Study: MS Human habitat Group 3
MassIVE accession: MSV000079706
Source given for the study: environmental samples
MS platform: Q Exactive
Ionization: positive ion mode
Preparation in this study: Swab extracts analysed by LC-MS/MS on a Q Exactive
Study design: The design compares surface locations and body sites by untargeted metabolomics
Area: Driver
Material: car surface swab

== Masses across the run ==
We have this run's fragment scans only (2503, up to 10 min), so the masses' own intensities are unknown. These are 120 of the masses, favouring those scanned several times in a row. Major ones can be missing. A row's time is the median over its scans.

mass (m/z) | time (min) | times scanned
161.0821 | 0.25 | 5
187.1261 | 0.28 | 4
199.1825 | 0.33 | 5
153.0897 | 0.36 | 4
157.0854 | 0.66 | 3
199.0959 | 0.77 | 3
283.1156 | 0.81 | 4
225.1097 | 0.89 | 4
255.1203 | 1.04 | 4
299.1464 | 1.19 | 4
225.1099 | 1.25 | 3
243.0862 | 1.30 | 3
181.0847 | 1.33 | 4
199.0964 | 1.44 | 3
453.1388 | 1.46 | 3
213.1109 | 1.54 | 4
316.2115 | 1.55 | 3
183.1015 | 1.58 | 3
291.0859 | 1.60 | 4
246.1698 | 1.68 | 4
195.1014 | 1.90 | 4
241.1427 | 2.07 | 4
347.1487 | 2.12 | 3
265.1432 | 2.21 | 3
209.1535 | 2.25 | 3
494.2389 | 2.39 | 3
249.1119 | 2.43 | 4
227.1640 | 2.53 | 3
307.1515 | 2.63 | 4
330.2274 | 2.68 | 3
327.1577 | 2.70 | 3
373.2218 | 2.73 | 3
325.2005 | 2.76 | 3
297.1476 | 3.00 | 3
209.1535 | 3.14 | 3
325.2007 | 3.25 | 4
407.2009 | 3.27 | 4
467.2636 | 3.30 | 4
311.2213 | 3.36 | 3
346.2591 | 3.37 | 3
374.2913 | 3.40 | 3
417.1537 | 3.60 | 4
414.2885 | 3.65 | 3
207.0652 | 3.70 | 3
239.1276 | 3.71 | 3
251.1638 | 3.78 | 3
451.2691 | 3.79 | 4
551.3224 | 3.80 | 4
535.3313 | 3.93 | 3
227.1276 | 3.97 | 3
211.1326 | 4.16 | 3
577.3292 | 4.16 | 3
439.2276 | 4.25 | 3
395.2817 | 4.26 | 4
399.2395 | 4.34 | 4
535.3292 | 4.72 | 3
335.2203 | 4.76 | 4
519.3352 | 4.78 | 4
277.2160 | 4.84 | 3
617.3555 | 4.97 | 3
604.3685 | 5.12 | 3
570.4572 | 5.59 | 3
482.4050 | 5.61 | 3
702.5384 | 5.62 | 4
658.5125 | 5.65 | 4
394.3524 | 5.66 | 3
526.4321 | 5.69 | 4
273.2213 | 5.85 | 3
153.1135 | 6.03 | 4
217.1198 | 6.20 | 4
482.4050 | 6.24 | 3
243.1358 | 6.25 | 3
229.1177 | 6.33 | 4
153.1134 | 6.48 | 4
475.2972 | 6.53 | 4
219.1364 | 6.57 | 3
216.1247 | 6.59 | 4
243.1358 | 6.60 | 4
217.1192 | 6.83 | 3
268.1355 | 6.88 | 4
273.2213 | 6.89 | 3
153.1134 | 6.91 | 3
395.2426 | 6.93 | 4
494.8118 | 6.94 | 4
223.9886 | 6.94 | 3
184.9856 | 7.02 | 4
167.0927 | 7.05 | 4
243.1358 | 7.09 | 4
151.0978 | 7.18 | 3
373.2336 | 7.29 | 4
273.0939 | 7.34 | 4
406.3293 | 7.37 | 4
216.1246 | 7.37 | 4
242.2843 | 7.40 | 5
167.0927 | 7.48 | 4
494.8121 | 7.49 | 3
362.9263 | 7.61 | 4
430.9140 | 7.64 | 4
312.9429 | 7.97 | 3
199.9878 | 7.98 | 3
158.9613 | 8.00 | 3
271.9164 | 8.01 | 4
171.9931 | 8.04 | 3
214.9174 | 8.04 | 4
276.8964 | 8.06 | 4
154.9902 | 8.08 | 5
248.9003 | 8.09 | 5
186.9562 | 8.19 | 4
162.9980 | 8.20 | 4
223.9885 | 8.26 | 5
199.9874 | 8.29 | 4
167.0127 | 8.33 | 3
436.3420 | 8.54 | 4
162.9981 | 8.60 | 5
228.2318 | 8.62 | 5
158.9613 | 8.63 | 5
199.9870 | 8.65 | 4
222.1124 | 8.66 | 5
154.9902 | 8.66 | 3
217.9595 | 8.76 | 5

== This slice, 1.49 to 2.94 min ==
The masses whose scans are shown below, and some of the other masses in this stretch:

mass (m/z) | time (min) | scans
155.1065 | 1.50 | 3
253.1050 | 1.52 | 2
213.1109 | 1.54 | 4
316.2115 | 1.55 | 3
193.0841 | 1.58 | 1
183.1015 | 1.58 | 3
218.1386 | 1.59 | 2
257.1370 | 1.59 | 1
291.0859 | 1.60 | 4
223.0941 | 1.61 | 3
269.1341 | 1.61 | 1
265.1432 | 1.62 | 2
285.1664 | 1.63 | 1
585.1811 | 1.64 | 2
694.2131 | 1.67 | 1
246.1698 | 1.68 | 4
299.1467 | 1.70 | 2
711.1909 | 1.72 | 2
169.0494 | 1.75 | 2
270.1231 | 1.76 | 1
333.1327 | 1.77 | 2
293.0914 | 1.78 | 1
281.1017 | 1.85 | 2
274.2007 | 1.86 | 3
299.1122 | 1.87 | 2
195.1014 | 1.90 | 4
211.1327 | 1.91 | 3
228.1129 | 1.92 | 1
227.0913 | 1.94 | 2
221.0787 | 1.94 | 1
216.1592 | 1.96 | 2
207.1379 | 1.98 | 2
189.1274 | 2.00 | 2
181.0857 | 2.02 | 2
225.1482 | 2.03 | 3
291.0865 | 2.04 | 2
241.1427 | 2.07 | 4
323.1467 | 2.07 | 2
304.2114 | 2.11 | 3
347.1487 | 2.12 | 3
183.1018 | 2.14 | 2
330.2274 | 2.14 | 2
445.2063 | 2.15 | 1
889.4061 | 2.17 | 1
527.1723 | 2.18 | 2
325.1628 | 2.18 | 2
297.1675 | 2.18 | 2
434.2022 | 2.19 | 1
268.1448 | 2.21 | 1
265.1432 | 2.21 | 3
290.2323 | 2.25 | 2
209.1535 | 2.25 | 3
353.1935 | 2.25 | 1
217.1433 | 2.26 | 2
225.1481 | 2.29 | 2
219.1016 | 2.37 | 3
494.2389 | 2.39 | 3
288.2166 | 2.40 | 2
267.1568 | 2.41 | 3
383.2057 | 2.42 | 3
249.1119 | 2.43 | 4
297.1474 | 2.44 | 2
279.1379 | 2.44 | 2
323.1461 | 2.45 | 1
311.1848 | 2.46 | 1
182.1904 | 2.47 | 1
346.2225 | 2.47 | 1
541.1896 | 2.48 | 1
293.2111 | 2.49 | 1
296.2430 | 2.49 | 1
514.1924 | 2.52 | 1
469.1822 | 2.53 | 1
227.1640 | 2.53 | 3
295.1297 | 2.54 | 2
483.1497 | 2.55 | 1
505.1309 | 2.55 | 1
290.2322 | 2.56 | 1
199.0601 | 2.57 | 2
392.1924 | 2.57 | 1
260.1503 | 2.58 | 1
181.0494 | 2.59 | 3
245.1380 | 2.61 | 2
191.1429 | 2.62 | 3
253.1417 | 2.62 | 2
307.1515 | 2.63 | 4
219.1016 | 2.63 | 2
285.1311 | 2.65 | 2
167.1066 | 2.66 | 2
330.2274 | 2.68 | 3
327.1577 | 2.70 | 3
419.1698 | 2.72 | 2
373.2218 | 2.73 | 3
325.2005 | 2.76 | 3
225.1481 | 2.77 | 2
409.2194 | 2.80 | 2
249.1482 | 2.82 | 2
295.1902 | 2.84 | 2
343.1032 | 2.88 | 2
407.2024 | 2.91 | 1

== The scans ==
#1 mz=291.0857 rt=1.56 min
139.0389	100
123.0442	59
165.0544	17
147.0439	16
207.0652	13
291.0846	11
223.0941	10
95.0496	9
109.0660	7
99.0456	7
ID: Tentatively epicatechin, Oc1cc(O)c2c(c1)OC(c1ccc(O)c(O)c1)C(O)C2 or a related isomer (C15H14O6, [M+H]+). This scan alone may not settle the call.
Peaks:
- 95.0496 = C6H7O+
- 123.0442 = C7H7O2+
- 139.0389 = C7H7O3+
- 147.0439 = C9H7O2+
- 165.0544 = C9H9O3+
- 207.0652 = C11H11O4+ (loss of C4H4O2)
- 291.0846 = precursor
Chance of each structure for C15H14O6 [M+H]+:
- epicatechin, Oc1cc(O)c2c(c1)OC(c1ccc(O)c(O)c1)C(O)C2 0.23
- none of these 0.77

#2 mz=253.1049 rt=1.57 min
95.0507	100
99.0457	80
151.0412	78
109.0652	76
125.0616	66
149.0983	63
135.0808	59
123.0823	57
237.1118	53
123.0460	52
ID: Fragments with one fitting formula: 109.0652 C7H9O+. No confident formula. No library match.

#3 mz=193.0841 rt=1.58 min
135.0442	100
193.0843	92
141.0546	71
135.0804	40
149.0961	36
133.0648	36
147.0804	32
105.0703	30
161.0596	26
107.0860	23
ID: Fragments with one fitting formula: 141.0546 C7H9O3+, 107.0860 C8H11+. No confident formula. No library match.

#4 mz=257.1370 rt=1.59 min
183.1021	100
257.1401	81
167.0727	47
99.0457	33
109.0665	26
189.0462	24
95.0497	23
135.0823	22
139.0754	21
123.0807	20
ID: The ion is C13H21O5+. This ion alone may not settle the call. Some main peaks are unassigned, so the spectrum may be mixed.

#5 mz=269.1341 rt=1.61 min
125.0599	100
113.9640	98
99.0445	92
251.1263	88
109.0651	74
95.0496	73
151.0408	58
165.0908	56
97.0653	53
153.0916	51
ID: Fragments with one fitting formula: 153.0916 C9H13O2+, 109.0651 C7H9O+, 99.0445 C5H7O2+, 97.0653 C6H9O+, 95.0496 C6H7O+. No confident formula. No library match.

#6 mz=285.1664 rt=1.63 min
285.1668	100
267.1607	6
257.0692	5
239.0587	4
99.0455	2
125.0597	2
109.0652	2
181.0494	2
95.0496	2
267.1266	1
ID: No confident formula. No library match.

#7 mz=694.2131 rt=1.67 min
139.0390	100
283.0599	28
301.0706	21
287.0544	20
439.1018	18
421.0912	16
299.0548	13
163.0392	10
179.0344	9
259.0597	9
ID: Candidate ion formulas, none certain: C35H36NO14+, score 0.51. If C35H36NO14+: fragments: 439.1018 C23H19O9+, 421.0912 C23H17O8+, 301.0706 C16H13O6+, 299.0548 C16H11O6+, 287.0544 C15H11O6+, 283.0599 C16H11O5+, 259.0597 C14H11O5+, 179.0344 C9H7O4+, 163.0392 C9H7O3+, 139.0390 C7H7O3+. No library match.

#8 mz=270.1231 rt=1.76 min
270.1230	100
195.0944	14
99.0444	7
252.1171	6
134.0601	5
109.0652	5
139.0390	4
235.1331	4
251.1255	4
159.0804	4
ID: Fragments with one fitting formula: 109.0652 C7H9O+, 99.0444 C5H7O2+. No confident formula. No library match.

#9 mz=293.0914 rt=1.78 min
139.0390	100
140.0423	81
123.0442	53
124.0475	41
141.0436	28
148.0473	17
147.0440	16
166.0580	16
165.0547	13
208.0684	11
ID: Fragments with one fitting formula: 139.0390 C7H7O3+, 123.0442 C7H7O2+. Candidate ion formulas, none certain: C9H17N4O5S+, score 0.12. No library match.

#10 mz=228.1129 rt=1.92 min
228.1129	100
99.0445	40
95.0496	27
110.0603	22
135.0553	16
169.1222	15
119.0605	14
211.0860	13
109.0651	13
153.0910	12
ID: Ion C13H14N3O+, likely [M+H]+ of C13H13N3O; structure open.
Peaks:
- 95.0496 = C6H7O+
- 109.0651 = C7H9O+
- 110.0603 = C6H8NO+
- 119.0605 = C7H7N2+
- 135.0553 = C7H7N2O+ (loss of C6H7N)
- 211.0860 = C13H11N2O+ (loss of NH3)
- 228.1129 = precursor

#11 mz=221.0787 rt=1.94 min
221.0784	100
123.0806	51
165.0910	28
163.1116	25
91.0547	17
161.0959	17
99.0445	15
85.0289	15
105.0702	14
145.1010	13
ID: Ion C10H14NaO4+, likely [M+Na]+ of C10H14O4; structure open.
Peaks:
- 85.0289 = C4H5O2+
- 91.0547 = C7H7+
- 99.0445 = C5H7O2+
- 105.0702 = C8H9+
- 221.0784 = precursor
Chance of each structure for C10H14O4 [M+Na]+:
- Guaifenesin, COc1ccccc1OCC(O)CO 0.08
- Stagonolide d, CC1OC(=O)CCC(O)C=CC2OC12 0.05
- none of these 0.87

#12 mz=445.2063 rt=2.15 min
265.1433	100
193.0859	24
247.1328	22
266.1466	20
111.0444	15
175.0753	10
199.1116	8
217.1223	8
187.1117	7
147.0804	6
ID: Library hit: CC(C=CC1(O)C2(C)COC1(C)CC(OC1OC(CO)C(O)C(O)C1O)C2)=CC(=O)O; C21H32O10; [M+H]+. Stereochemistry is not determined.
Peaks:
- 111.0444 = C6H7O2+
- 147.0804 = C10H11O+
- 175.0753 = C11H11O2+
- 187.1117 = C13H15O+
- 193.0859 = C11H13O3+
- 199.1116 = C14H15O+
- 217.1223 = C14H17O2+
- 247.1328 = C15H19O3+
- 265.1433 = C15H21O4+

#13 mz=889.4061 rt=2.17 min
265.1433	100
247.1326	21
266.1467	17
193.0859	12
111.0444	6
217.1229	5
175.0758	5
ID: Appears at about the same time as scan 12, and the two masses fit one molecule, C21H32O10, as [M+H]+ there and [2M+H]+ here. From this scan alone: Tentatively dihydrophaseic acid 4-O-glucoside, CC(C=CC1(O)C2(C)COC1(C)CC(OC1OC(CO)C(O)C(O)C1O)C2)=CC(=O)O or a related isomer (C21H32O10, [2M+H]+). This ion alone may not settle the call.
Peaks:
- 111.0444 = C6H7O2+
- 175.0758 = C11H11O2+
- 193.0859 = C11H13O3+
- 217.1229 = C14H17O2+
- 247.1326 = C15H19O3+
- 265.1433 = C15H21O4+

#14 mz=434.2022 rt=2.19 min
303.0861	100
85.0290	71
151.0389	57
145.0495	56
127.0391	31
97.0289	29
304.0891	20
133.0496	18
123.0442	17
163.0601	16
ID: Tentatively OCC1OC(OC2C(O)COC(OCCc3ccccc3)C2O)C(O)C(O)C1O or a related isomer (C19H28O10, [M+NH4]+). Class: Organooxygen compounds.
Peaks:
- 85.0290 = C4H5O2+
- 97.0289 = C5H5O2+
- 123.0442 = C7H7O2+
- 127.0391 = C6H7O3+
- 133.0496 = C5H9O4+
- 145.0495 = C6H9O4+
- 151.0389 = C8H7O3+
- 163.0601 = C6H11O5+
- 303.0861 = C16H15O6+

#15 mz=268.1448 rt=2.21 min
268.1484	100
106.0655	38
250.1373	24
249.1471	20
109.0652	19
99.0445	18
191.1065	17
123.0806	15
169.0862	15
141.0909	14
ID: Fragments with one fitting formula: 109.0652 C7H9O+, 106.0655 C7H8N+. No confident formula. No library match.

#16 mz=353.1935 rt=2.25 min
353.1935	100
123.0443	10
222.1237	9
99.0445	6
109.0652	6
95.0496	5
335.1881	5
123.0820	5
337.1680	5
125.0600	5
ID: Fragments with one fitting formula: 125.0600 C7H9O2+, 123.0443 C7H7O2+, 109.0652 C7H9O+, 99.0445 C5H7O2+, 95.0496 C6H7O+. No confident formula. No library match.

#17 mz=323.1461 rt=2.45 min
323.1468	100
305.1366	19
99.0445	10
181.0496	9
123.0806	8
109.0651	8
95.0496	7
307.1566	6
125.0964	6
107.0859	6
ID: Ion C15H24NaO6+, likely [M+Na]+ of C15H24O6; structure open.
Peaks:
- 95.0496 = C6H7O+
- 99.0445 = C5H7O2+
- 107.0859 = C8H11+
- 109.0651 = C7H9O+
- 181.0496 = C9H9O4+
- 305.1366 = C15H22NaO5+ (loss of H2O)
- 323.1468 = precursor

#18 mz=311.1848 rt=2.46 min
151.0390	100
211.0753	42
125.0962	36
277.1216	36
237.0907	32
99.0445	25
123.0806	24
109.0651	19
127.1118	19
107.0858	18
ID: Fragments with one fitting formula: 127.1118 C8H15O+, 109.0651 C7H9O+, 107.0858 C8H11+, 99.0445 C5H7O2+. No confident formula. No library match.

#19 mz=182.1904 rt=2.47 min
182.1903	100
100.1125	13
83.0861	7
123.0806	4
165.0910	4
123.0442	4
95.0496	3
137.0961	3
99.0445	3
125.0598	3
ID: The ion is C12H24N+.

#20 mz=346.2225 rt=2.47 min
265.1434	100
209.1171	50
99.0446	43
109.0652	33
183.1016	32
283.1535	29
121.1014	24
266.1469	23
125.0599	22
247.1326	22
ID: Tentative composition C17H32NO6+. The call may need more than this one scan.
Peaks:
- 99.0446 = C5H7O2+
- 109.0652 = C7H9O+
- 125.0599 = C7H9O2+
- 183.1016 = C10H15O3+
- 247.1326 = C15H19O3+
- 265.1434 = C15H21O4+
- 283.1535 = C15H23O5+

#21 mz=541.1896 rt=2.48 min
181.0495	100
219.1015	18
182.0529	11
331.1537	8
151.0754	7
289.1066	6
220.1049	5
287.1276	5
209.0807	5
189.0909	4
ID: Tentative composition C23H34NaO13+. The call may need more than this one scan.
Peaks:
- 151.0754 = C9H11O2+
- 181.0495 = C9H9O4+
- 189.0909 = C12H13O2+
- 209.0807 = C11H13O4+
- 219.1015 = C13H15O3+
- 287.1276 = C17H19O4+
- 289.1066 = C16H17O5+
- 331.1537 = C19H23O5+

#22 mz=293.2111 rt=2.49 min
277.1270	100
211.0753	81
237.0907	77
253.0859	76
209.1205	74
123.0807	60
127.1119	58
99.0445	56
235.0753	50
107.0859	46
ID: The ion is C18H29O3+.
Peaks:
- 99.0445 = C5H7O2+
- 107.0859 = C8H11+
- 127.1119 = C8H15O+

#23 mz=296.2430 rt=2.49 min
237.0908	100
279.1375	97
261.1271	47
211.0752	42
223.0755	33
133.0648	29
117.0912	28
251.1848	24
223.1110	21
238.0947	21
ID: The ion is C14H34NO5+. This scan alone may not settle the call. Some main peaks are unassigned, so the spectrum may be mixed.

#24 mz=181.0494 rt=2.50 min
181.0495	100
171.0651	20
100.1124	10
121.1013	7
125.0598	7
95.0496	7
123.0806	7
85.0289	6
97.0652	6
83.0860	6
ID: The ion is C9H9O4+.

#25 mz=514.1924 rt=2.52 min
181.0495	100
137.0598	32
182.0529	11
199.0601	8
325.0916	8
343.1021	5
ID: Tentatively COc1cc(CO)ccc1OC1OC(COC(=O)c2cc(OC)c(O)c(OC)c2)C(O)C(O)C1O or a related isomer (C23H28O12, [M+NH4]+). Class: Tannins.
Peaks:
- 137.0598 = C8H9O2+
- 181.0495 = C9H9O4+
- 199.0601 = C9H11O5+
- 325.0916 = C15H17O8+
- 343.1021 = C15H19O9+

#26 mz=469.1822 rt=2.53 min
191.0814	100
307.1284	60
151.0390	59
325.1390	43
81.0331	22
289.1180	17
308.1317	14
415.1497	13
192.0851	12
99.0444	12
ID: Candidate ion formulas, none certain: C22H33N2O5S2+, score 0.58. Top candidate: [M+H]+ of C22H32N2O5S2. If C22H33N2O5S2+: peaks explained: 415.1497 C22H27N2O2S2+, 307.1284 C15H19N2O5+, 289.1180 C15H17N2O4+, 191.0814 C10H11N2O2+, 151.0390 C8H7O3+, 99.0444 C5H7O2+, 81.0331 C5H5O+. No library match.

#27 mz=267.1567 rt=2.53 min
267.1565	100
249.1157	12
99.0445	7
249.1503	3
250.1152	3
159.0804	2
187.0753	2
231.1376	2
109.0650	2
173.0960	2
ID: The ion is C13H24NaO4+. This ion alone may not settle the call.

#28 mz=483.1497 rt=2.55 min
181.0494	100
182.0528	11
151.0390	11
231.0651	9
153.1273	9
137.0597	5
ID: Tentatively COc1cc(OC2OC(COC(=O)c3cc(OC)c(O)c(OC)c3)C(O)C(O)C2O)ccc1O or a related isomer (C22H26O12, [M+H]+).
Peaks:
- 137.0597 = C8H9O2+
- 151.0390 = C8H7O3+
- 153.1273 = C10H17O+
- 181.0494 = C9H9O4+
- 231.0651 = C13H11O4+
Chance of each structure for C22H26O12 [M+H]+:
- COc1cc(OC2OC(COC(=O)c3cc(OC)c(O)c(OC)c3)C(O)C(O)C2O)ccc1O 0.16
- 4-Hydroxy-2-methoxyphenol 1-O-(6-O-syringoyl)glucoside, COc1cc(O)ccc1OC1OC(COC(=O)c2cc(OC)c(O)c(OC)c2)C(O)C(O)C1O 0.04
- none of these 0.80

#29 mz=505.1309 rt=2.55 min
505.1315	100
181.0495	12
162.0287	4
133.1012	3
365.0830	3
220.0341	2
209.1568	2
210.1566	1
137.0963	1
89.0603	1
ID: Elutes with scan 28, and together they fit one molecule, C22H26O12, as [M+H]+ there and [M+Na]+ here. Going by this scan only: Tentatively 4-Hydroxy-2-methoxyphenol 1-O-(6-O-syringoyl)glucoside, COc1cc(O)ccc1OC1OC(COC(=O)c2cc(OC)c(O)c(OC)c2)C(O)C(O)C1O or a related isomer (C22H26O12, [M+Na]+).
Peaks:
- 89.0603 = C4H9O2+
- 137.0963 = C9H13O+
- 162.0287 = C7H7NaO3+•
- 181.0495 = C9H9O4+
- 220.0341 = C9H9NaO5+•
- 505.1315 = precursor
Chance of each structure for C22H26O12 [M+Na]+:
- 4-Hydroxy-2-methoxyphenol 1-O-(6-O-syringoyl)glucoside, COc1cc(O)ccc1OC1OC(COC(=O)c2cc(OC)c(O)c(OC)c2)C(O)C(O)C1O 0.27
- COc1cc(OC2OC(COC(=O)c3cc(OC)c(O)c(OC)c3)C(O)C(O)C2O)ccc1O 0.13
- none of these 0.60

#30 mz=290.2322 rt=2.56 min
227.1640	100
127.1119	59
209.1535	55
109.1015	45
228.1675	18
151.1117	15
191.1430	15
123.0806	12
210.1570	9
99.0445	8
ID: Ion C15H32NO4+, likely [M+NH4]+ of C15H28O4; structure open.
Peaks:
- 99.0445 = C5H7O2+
- 109.1015 = C8H13+
- 127.1119 = C8H15O+
- 151.1117 = C10H15O+
- 191.1430 = C13H19O+
- 209.1535 = C13H21O2+
- 227.1640 = C13H23O3+

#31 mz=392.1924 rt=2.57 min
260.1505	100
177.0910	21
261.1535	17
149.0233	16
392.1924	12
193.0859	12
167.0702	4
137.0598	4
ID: Likely magnesium adduct ion: MgC16H33N2O5Cl+.

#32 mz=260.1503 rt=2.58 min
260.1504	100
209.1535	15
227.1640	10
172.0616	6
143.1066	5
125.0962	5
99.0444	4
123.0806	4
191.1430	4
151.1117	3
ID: Fragments with one fitting formula: 151.1117 C10H15O+, 143.1066 C8H15O2+, 99.0444 C5H7O2+. No confident formula. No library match.

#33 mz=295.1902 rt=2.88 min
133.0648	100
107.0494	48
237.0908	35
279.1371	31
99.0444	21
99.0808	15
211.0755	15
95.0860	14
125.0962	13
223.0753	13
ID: Ion C17H27O4+, likely [M+H]+ of C17H26O4; structure open.
Peaks:
- 95.0860 = C7H11+
- 99.0444 = C5H7O2+
- 99.0808 = C6H11O+
- 107.0494 = C7H7O+
- 133.0648 = C9H9O+

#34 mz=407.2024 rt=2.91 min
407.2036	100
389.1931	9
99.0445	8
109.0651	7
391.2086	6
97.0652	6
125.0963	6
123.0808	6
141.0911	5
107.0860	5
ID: Best formula C17H30N2O9 as [M+H]+; not identified further.
Peaks:
- 97.0652 = C6H9O+
- 99.0445 = C5H7O2+
- 107.0860 = C8H11+
- 109.0651 = C7H9O+
- 141.0911 = C8H13O2+
- 389.1931 = C17H29N2O8+ (loss of H2O)
- 407.2036 = precursor

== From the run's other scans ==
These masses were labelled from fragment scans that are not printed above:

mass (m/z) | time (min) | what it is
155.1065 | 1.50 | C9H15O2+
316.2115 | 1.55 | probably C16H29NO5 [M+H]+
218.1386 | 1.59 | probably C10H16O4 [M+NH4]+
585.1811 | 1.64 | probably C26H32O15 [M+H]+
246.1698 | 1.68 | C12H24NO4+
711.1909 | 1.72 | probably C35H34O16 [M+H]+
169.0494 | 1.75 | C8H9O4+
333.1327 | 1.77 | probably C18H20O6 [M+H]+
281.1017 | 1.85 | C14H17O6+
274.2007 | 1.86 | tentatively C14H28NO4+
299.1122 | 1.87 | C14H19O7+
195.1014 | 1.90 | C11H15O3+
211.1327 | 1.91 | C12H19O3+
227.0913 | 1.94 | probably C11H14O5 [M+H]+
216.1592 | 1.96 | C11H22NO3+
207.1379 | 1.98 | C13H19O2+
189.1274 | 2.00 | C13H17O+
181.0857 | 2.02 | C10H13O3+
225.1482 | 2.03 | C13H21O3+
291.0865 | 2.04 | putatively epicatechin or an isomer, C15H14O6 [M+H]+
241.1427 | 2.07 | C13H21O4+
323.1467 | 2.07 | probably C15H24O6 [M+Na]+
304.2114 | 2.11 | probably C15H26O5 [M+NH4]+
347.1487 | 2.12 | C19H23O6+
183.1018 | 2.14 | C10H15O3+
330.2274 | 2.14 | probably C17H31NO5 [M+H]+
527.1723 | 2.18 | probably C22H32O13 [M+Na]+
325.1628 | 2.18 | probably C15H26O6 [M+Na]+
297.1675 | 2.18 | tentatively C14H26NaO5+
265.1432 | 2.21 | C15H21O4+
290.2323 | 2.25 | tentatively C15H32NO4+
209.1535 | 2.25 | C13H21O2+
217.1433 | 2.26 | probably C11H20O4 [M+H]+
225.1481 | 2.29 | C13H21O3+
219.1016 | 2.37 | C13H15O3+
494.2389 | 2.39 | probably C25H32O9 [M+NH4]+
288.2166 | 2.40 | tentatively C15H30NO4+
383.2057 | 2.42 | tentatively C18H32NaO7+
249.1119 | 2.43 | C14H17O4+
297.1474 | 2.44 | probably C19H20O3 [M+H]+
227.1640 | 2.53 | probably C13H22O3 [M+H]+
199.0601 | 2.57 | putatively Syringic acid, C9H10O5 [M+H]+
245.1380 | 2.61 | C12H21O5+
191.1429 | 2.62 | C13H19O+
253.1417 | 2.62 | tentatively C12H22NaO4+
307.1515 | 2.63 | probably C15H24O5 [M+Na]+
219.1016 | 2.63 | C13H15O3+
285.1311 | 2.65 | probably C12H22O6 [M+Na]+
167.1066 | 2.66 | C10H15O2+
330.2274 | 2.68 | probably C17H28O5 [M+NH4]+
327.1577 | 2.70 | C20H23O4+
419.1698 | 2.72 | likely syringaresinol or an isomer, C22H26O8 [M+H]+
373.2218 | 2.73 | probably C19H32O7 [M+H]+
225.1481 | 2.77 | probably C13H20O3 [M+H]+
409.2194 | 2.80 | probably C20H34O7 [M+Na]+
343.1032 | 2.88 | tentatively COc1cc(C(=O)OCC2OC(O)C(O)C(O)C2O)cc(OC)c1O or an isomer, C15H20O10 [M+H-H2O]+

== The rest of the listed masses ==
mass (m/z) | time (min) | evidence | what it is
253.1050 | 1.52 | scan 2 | not assigned
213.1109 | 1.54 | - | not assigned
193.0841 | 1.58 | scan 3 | not assigned
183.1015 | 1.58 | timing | probably [M+H-H2O]+ of the molecule that gives 218.1386 (C10H16O4)
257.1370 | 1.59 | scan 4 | probably C13H21O5+ (the spectrum may be mixed)
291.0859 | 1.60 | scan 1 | tentatively epicatechin or an isomer, C15H14O6 [M+H]+
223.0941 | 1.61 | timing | probably [M+Na]+ of the molecule that gives 218.1386 (C10H16O4)
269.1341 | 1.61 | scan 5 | not assigned
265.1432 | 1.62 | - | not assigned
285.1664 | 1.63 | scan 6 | not assigned
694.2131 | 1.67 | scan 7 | not assigned
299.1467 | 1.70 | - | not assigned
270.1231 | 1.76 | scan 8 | not assigned
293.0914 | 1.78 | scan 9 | not assigned
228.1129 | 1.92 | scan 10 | probably C13H13N3O [M+H]+
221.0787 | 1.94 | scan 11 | probably C10H14O4 [M+Na]+
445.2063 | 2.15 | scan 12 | putatively CC(C=CC1(O)C2(C)COC1(C)CC(OC1OC(CO)C(O)C(O)C1O)C2)=CC(=O)O or an isomer, C21H32O10 [M+H]+
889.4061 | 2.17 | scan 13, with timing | tentatively dihydrophaseic acid 4-O-glucoside or an isomer, C21H32O10 [2M+H]+, though it may just be [2M+H]+ of the molecule that gives 445.2063 (C21H32O10)
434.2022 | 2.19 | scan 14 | tentatively OCC1OC(OC2C(O)COC(OCCc3ccccc3)C2O)C(O)C(O)C1O or an isomer, C19H28O10 [M+NH4]+
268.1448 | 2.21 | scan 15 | not assigned
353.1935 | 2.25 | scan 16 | not assigned
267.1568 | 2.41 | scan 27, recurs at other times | probably C13H24NaO4+ (perhaps background, or a peak's tail)
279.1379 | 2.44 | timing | probably [M+H-H2O]+ of the molecule that gives 297.1474 (C19H20O3)
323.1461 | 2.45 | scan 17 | probably C15H24O6 [M+Na]+
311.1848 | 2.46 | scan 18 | not assigned
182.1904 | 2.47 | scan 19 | probably C12H24N+
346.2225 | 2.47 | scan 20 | tentatively C17H32NO6+
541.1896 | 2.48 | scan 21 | tentatively C23H34NaO13+
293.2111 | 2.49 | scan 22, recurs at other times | C18H29O3+ (perhaps background, or a peak's tail)
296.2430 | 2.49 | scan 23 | probably C14H34NO5+ (the spectrum may be mixed)
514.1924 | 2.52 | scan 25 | tentatively COc1cc(CO)ccc1OC1OC(COC(=O)c2cc(OC)c(O)c(OC)c2)C(O)C(O)C1O or an isomer, C23H28O12 [M+NH4]+
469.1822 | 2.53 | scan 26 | not assigned
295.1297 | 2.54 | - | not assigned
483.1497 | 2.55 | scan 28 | tentatively COc1cc(OC2OC(COC(=O)c3cc(OC)c(O)c(OC)c3)C(O)C(O)C2O)ccc1O or an isomer, C22H26O12 [M+H]+
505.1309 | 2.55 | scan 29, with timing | tentatively 4-Hydroxy-2-methoxyphenol 1-O-(6-O-syringoyl)glucoside or an isomer, C22H26O12 [M+Na]+, though it may just be [M+Na]+ of the molecule that gives 483.1497 (C22H26O12)
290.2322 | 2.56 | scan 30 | probably C15H28O4 [M+NH4]+
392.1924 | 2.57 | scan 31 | probably a magnesium adduct ion
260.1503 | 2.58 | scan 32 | not assigned
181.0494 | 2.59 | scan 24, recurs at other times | probably C9H9O4+ (perhaps background, or a peak's tail)
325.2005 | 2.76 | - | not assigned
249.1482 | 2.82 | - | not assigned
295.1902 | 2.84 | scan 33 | probably C17H26O4 [M+H]+
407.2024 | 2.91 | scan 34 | probably C17H30N2O9 [M+H]+

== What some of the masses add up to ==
- At 1.59 min, 3 masses probably come from one molecule, C10H16O4: 218.1386 [M+NH4]+, 223.0941 [M+Na]+ and 183.1015 [M+H-H2O]+.
- At 2.44 min, 2 masses probably come from one molecule, C19H20O3: 297.1474 [M+H]+ and 279.1379 [M+H-H2O]+.